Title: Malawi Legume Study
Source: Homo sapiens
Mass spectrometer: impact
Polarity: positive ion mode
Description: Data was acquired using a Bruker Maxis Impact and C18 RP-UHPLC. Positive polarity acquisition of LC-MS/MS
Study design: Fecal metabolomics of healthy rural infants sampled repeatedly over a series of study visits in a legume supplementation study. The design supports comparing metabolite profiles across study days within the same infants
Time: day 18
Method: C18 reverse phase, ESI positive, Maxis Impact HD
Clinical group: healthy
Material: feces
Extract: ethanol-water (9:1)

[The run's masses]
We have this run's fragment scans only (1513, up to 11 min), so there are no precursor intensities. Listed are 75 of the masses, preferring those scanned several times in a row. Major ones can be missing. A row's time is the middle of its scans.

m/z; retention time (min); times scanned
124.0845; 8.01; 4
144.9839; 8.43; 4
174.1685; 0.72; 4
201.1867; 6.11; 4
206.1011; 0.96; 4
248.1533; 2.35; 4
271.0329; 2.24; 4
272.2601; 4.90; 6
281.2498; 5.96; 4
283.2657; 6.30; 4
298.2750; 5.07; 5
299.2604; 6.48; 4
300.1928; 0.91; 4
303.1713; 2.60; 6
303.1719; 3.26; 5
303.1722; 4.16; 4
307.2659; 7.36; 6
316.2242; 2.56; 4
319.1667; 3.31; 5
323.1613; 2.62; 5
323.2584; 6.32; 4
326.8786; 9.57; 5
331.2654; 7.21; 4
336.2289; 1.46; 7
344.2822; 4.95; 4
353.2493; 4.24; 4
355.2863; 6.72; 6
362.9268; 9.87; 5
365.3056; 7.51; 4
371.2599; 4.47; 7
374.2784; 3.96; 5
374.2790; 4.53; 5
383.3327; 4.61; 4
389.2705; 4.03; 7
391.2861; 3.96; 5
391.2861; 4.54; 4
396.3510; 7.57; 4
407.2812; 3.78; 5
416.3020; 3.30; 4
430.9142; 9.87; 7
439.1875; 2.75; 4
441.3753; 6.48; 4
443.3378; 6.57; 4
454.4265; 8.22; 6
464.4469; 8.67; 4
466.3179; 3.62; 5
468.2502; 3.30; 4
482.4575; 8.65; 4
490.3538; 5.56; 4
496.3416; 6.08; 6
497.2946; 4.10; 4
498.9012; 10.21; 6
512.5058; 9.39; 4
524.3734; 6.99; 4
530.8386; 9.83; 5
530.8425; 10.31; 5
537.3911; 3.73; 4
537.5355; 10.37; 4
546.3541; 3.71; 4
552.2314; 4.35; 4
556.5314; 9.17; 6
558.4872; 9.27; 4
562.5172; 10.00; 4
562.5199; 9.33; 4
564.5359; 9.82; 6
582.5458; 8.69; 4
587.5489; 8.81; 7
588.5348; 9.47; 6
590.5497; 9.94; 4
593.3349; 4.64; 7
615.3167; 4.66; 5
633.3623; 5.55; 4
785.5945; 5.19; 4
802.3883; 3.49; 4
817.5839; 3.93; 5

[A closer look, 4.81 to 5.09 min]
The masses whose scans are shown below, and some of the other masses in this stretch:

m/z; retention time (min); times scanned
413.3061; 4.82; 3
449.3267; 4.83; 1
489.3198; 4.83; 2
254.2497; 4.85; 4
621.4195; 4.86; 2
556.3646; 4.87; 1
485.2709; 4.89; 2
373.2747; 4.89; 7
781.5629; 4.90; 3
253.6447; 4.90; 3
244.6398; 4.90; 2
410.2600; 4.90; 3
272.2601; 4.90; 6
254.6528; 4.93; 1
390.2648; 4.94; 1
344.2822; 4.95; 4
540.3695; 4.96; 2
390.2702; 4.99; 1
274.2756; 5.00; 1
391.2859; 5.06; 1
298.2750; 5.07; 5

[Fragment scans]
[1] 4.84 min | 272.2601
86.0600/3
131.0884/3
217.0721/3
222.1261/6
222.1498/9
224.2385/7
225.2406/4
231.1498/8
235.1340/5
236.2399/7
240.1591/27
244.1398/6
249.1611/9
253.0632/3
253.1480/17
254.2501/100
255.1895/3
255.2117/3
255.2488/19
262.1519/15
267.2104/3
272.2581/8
Ion C16H34NO2+, likely [M+H]+ of C16H33NO2; structure open.
Annotated peaks:
  m/z 224.2385 C15H30N+
  m/z 236.2399 C16H30N+
  m/z 254.2501 C16H32NO+
  m/z 272.2581 precursor

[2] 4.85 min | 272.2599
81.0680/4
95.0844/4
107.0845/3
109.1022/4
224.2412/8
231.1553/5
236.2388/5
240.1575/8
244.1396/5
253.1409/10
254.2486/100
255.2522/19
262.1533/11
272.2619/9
Ion C16H34NO2+, likely [M+H]+ of C16H33NO2; structure open. A better scan would help confirm this.
Annotated peaks:
  m/z 236.2388 C16H30N+
  m/z 254.2486 C16H32NO+
  m/z 272.2619 precursor

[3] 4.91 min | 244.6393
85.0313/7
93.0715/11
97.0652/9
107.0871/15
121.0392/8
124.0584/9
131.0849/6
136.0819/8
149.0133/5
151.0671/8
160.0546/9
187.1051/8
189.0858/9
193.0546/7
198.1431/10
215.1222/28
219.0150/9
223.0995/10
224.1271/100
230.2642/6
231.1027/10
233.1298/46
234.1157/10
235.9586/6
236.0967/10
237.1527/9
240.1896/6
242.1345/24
Formula: undetermined. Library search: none.

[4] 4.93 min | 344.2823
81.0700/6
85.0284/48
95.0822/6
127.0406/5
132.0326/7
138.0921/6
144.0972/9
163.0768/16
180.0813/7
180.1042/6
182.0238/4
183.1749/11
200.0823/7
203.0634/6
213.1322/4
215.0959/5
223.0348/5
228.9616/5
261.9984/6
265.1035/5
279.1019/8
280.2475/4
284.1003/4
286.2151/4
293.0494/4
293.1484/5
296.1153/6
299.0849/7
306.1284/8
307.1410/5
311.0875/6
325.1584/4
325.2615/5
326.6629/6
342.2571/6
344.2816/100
The ion is C19H38NO4+. A better scan would help confirm this.

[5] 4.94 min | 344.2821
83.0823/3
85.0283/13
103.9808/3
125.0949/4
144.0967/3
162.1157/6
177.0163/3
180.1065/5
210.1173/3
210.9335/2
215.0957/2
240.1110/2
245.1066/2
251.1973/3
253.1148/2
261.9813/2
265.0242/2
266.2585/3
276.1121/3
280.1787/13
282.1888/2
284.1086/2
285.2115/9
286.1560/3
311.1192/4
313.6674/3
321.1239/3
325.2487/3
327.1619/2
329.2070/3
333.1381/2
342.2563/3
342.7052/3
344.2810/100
The ion is C19H38NO4+. A better scan would help confirm this.

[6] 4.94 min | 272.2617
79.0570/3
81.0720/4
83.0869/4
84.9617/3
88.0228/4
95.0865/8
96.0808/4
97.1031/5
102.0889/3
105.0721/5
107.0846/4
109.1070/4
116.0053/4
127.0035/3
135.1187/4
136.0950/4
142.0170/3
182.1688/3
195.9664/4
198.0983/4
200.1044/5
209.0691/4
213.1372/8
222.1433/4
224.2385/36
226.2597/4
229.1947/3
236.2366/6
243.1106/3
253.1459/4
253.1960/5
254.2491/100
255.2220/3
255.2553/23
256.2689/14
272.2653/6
Tentative composition C16H34NO2+. A better scan would help confirm this.
Annotated peaks:
  m/z 83.0869 C6H11+
  m/z 95.0865 C7H11+
  m/z 96.0808 C6H10N+
  m/z 97.1031 C7H13+
  m/z 107.0846 C8H11+
  m/z 135.1187 C10H15+
  m/z 224.2385 C15H30N+
  m/z 236.2366 C16H30N+
  m/z 254.2491 C16H32NO+

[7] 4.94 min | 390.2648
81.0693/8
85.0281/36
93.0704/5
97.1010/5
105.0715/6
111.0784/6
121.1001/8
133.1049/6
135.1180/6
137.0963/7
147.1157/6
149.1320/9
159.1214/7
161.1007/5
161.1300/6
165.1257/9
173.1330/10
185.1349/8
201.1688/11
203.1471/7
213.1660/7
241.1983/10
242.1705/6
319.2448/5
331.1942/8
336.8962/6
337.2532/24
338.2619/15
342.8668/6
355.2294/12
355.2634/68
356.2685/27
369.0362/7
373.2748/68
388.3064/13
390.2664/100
Tentative composition C23H36NO4+. Much of the strong signal is not assigned to this ion.

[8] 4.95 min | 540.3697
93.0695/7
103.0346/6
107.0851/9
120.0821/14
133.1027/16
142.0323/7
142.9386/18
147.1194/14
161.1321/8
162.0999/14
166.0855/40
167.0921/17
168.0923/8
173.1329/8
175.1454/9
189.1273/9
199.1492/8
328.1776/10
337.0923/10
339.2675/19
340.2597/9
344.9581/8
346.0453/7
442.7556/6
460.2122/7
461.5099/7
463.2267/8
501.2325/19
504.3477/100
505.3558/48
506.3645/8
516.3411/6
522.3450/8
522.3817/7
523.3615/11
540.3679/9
[M+H]+ of C33H49NO5; a weak lead is Phenylalanine conjugated chenodeoxycholic acid, CC(CCC(=O)NC(Cc1ccccc1)C(=O)O)C1CCC2C3C(O)CC4CC(O)CCC4(C)C3CCC12C or something close to it. Likely class: Steroids and steroid derivatives.
Possible structures for C33H49NO5 [M+H]+ (probability):
  Phenylalanine conjugated chenodeoxycholic acid, CC(CCC(=O)NC(Cc1ccccc1)C(=O)O)C1CCC2C3C(O)CC4CC(O)CCC4(C)C3CCC12C: 0.23
  Phe-DCA, CC(CCC(=O)NC(Cc1ccccc1)C(=O)O)C1CCC2C3CCC4CC(O)CCC4(C)C3CC(O)C12C: 0.06
  CC(CCC(=O)NC(CC(=O)O)c1ccccc1)C1CCC2C3C(O)CC4CC(O)CCC4(C)C3CCC12C: 0.05
  something else: 0.66
Annotated peaks:
  m/z 93.0695 C7H9+
  m/z 107.0851 C8H11+
  m/z 120.0821 C8H10N+
  m/z 133.1027 C10H13+
  m/z 161.1321 C12H17+
  m/z 166.0855 C9H12NO2+
  m/z 167.0921 C6H15O5+
  m/z 173.1329 C13H17+
  m/z 189.1273 C13H17O+
  m/z 199.1492 C15H19+
  m/z 339.2675 C24H35O+
  m/z 504.3477 C33H46NO3+
  m/z 540.3679 precursor

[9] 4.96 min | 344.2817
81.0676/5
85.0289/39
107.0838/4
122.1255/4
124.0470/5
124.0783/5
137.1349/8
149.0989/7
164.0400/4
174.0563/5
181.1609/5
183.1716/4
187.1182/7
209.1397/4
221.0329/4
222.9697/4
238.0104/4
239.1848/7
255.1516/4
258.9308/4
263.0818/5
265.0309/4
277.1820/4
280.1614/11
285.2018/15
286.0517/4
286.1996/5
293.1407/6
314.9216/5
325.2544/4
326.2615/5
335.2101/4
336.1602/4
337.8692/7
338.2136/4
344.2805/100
Tentative composition C19H38NO4+.

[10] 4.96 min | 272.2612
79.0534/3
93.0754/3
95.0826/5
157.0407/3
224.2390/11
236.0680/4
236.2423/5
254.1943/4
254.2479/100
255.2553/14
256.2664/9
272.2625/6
Tentative composition C16H34NO2+. A better scan would help confirm this.
Annotated peaks:
  m/z 224.2390 C15H30N+
  m/z 254.2479 C16H32NO+
  m/z 272.2625 precursor

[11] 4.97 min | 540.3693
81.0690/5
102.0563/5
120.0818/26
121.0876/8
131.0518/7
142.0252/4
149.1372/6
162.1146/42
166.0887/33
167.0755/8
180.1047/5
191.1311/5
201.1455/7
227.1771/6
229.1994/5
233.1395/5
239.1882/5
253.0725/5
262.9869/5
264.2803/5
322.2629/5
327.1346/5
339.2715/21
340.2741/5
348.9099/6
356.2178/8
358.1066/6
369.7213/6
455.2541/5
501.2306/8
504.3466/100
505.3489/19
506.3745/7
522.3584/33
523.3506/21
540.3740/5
[M+H]+ of C33H49NO5; a weak lead is Phe-DCA, CC(CCC(=O)NC(Cc1ccccc1)C(=O)O)C1CCC2C3CCC4CC(O)CCC4(C)C3CC(O)C12C or something close to it. Likely class: Steroids and steroid derivatives.
Possible structures for C33H49NO5 [M+H]+ (probability):
  Phe-DCA, CC(CCC(=O)NC(Cc1ccccc1)C(=O)O)C1CCC2C3CCC4CC(O)CCC4(C)C3CC(O)C12C: 0.20
  Phenylalanine conjugated chenodeoxycholic acid, CC(CCC(=O)NC(Cc1ccccc1)C(=O)O)C1CCC2C3C(O)CC4CC(O)CCC4(C)C3CCC12C: 0.17
  COC(=O)C(NC(=O)CCC(C)C1CCC2C3CCC4CC(O)CCC4(C)C3CC(O)C12C)c1ccccc1: 0.05
  something else: 0.58
Annotated peaks:
  m/z 81.0690 C6H9+
  m/z 102.0563 C4H8NO2+
  m/z 120.0818 C8H10N+
  m/z 162.1146 C7H16NO3+
  m/z 233.1395 C11H21O5+
  m/z 322.2629 C16H36NO5+
  m/z 339.2715 C24H35O+
  m/z 504.3466 C33H46NO3+
  m/z 522.3584 C33H48NO4+
  m/z 540.3740 precursor

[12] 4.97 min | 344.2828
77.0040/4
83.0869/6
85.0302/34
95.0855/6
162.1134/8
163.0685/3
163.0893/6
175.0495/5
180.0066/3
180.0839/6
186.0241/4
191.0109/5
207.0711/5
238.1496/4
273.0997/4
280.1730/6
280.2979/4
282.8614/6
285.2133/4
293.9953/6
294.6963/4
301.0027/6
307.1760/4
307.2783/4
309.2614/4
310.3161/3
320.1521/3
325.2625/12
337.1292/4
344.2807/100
Tentative composition C19H38NO4+.

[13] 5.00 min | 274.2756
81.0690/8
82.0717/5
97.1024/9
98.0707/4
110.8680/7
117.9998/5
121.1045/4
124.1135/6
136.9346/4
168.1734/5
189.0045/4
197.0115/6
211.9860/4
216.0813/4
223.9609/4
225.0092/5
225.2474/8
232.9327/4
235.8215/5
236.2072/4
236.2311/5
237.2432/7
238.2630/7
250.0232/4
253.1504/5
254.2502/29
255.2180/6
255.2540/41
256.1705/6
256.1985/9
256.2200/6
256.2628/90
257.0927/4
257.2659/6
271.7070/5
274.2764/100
Tentative composition C16H36NO2+.
Annotated peaks:
  m/z 81.0690 C6H9+
  m/z 97.1024 C7H13+
  m/z 124.1135 C8H14N+
  m/z 256.2628 C16H34NO+
  m/z 274.2764 precursor

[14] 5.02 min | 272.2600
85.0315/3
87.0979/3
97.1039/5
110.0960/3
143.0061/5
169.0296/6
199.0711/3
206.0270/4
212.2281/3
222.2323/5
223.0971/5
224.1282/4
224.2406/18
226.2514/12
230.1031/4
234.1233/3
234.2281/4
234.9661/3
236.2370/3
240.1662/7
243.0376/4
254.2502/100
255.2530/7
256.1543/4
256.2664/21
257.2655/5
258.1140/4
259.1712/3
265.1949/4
Ion C16H34NO2+, likely [M+H]+ of C16H33NO2; structure open.
Annotated peaks:
  m/z 254.2502 C16H32NO+

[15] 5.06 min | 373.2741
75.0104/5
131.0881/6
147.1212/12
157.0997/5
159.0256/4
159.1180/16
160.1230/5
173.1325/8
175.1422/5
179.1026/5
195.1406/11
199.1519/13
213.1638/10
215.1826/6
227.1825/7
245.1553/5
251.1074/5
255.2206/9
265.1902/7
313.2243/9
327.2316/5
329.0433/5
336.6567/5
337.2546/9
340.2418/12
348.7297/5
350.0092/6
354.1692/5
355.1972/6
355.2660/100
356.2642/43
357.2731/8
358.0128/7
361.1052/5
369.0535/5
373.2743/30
The ion is C24H37O3+. Likely class: Steroids and steroid derivatives.
Annotated peaks:
  m/z 159.1180 C12H15+
  m/z 173.1325 C13H17+
  m/z 195.1406 C12H19O2+
  m/z 213.1638 C16H21+
  m/z 227.1825 C17H23+
  m/z 245.1553 C16H21O2+
  m/z 327.2316 C22H31O2+
  m/z 337.2546 C24H33O+
  m/z 355.2660 C24H35O2+
  m/z 373.2743 precursor

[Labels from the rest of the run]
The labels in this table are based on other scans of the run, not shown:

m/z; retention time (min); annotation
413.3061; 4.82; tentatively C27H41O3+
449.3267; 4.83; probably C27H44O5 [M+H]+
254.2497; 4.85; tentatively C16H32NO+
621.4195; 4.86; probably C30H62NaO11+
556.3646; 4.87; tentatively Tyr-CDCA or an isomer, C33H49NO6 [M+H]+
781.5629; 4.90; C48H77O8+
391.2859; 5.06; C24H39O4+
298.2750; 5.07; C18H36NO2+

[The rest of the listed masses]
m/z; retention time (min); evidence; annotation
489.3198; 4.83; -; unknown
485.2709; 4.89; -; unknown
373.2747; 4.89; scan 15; C24H37O3+
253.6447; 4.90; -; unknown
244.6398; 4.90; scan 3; unknown
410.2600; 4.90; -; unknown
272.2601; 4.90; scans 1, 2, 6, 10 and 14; probably C16H33NO2 [M+H]+
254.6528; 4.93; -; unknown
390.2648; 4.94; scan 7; tentatively C23H36NO4+ (the spectrum may be mixed)
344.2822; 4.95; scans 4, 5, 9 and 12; probably C19H38NO4+
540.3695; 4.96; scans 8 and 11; tentatively Phenylalanine conjugated chenodeoxycholic acid or an isomer, C33H49NO5 [M+H]+
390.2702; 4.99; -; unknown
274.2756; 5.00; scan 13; tentatively C16H36NO2+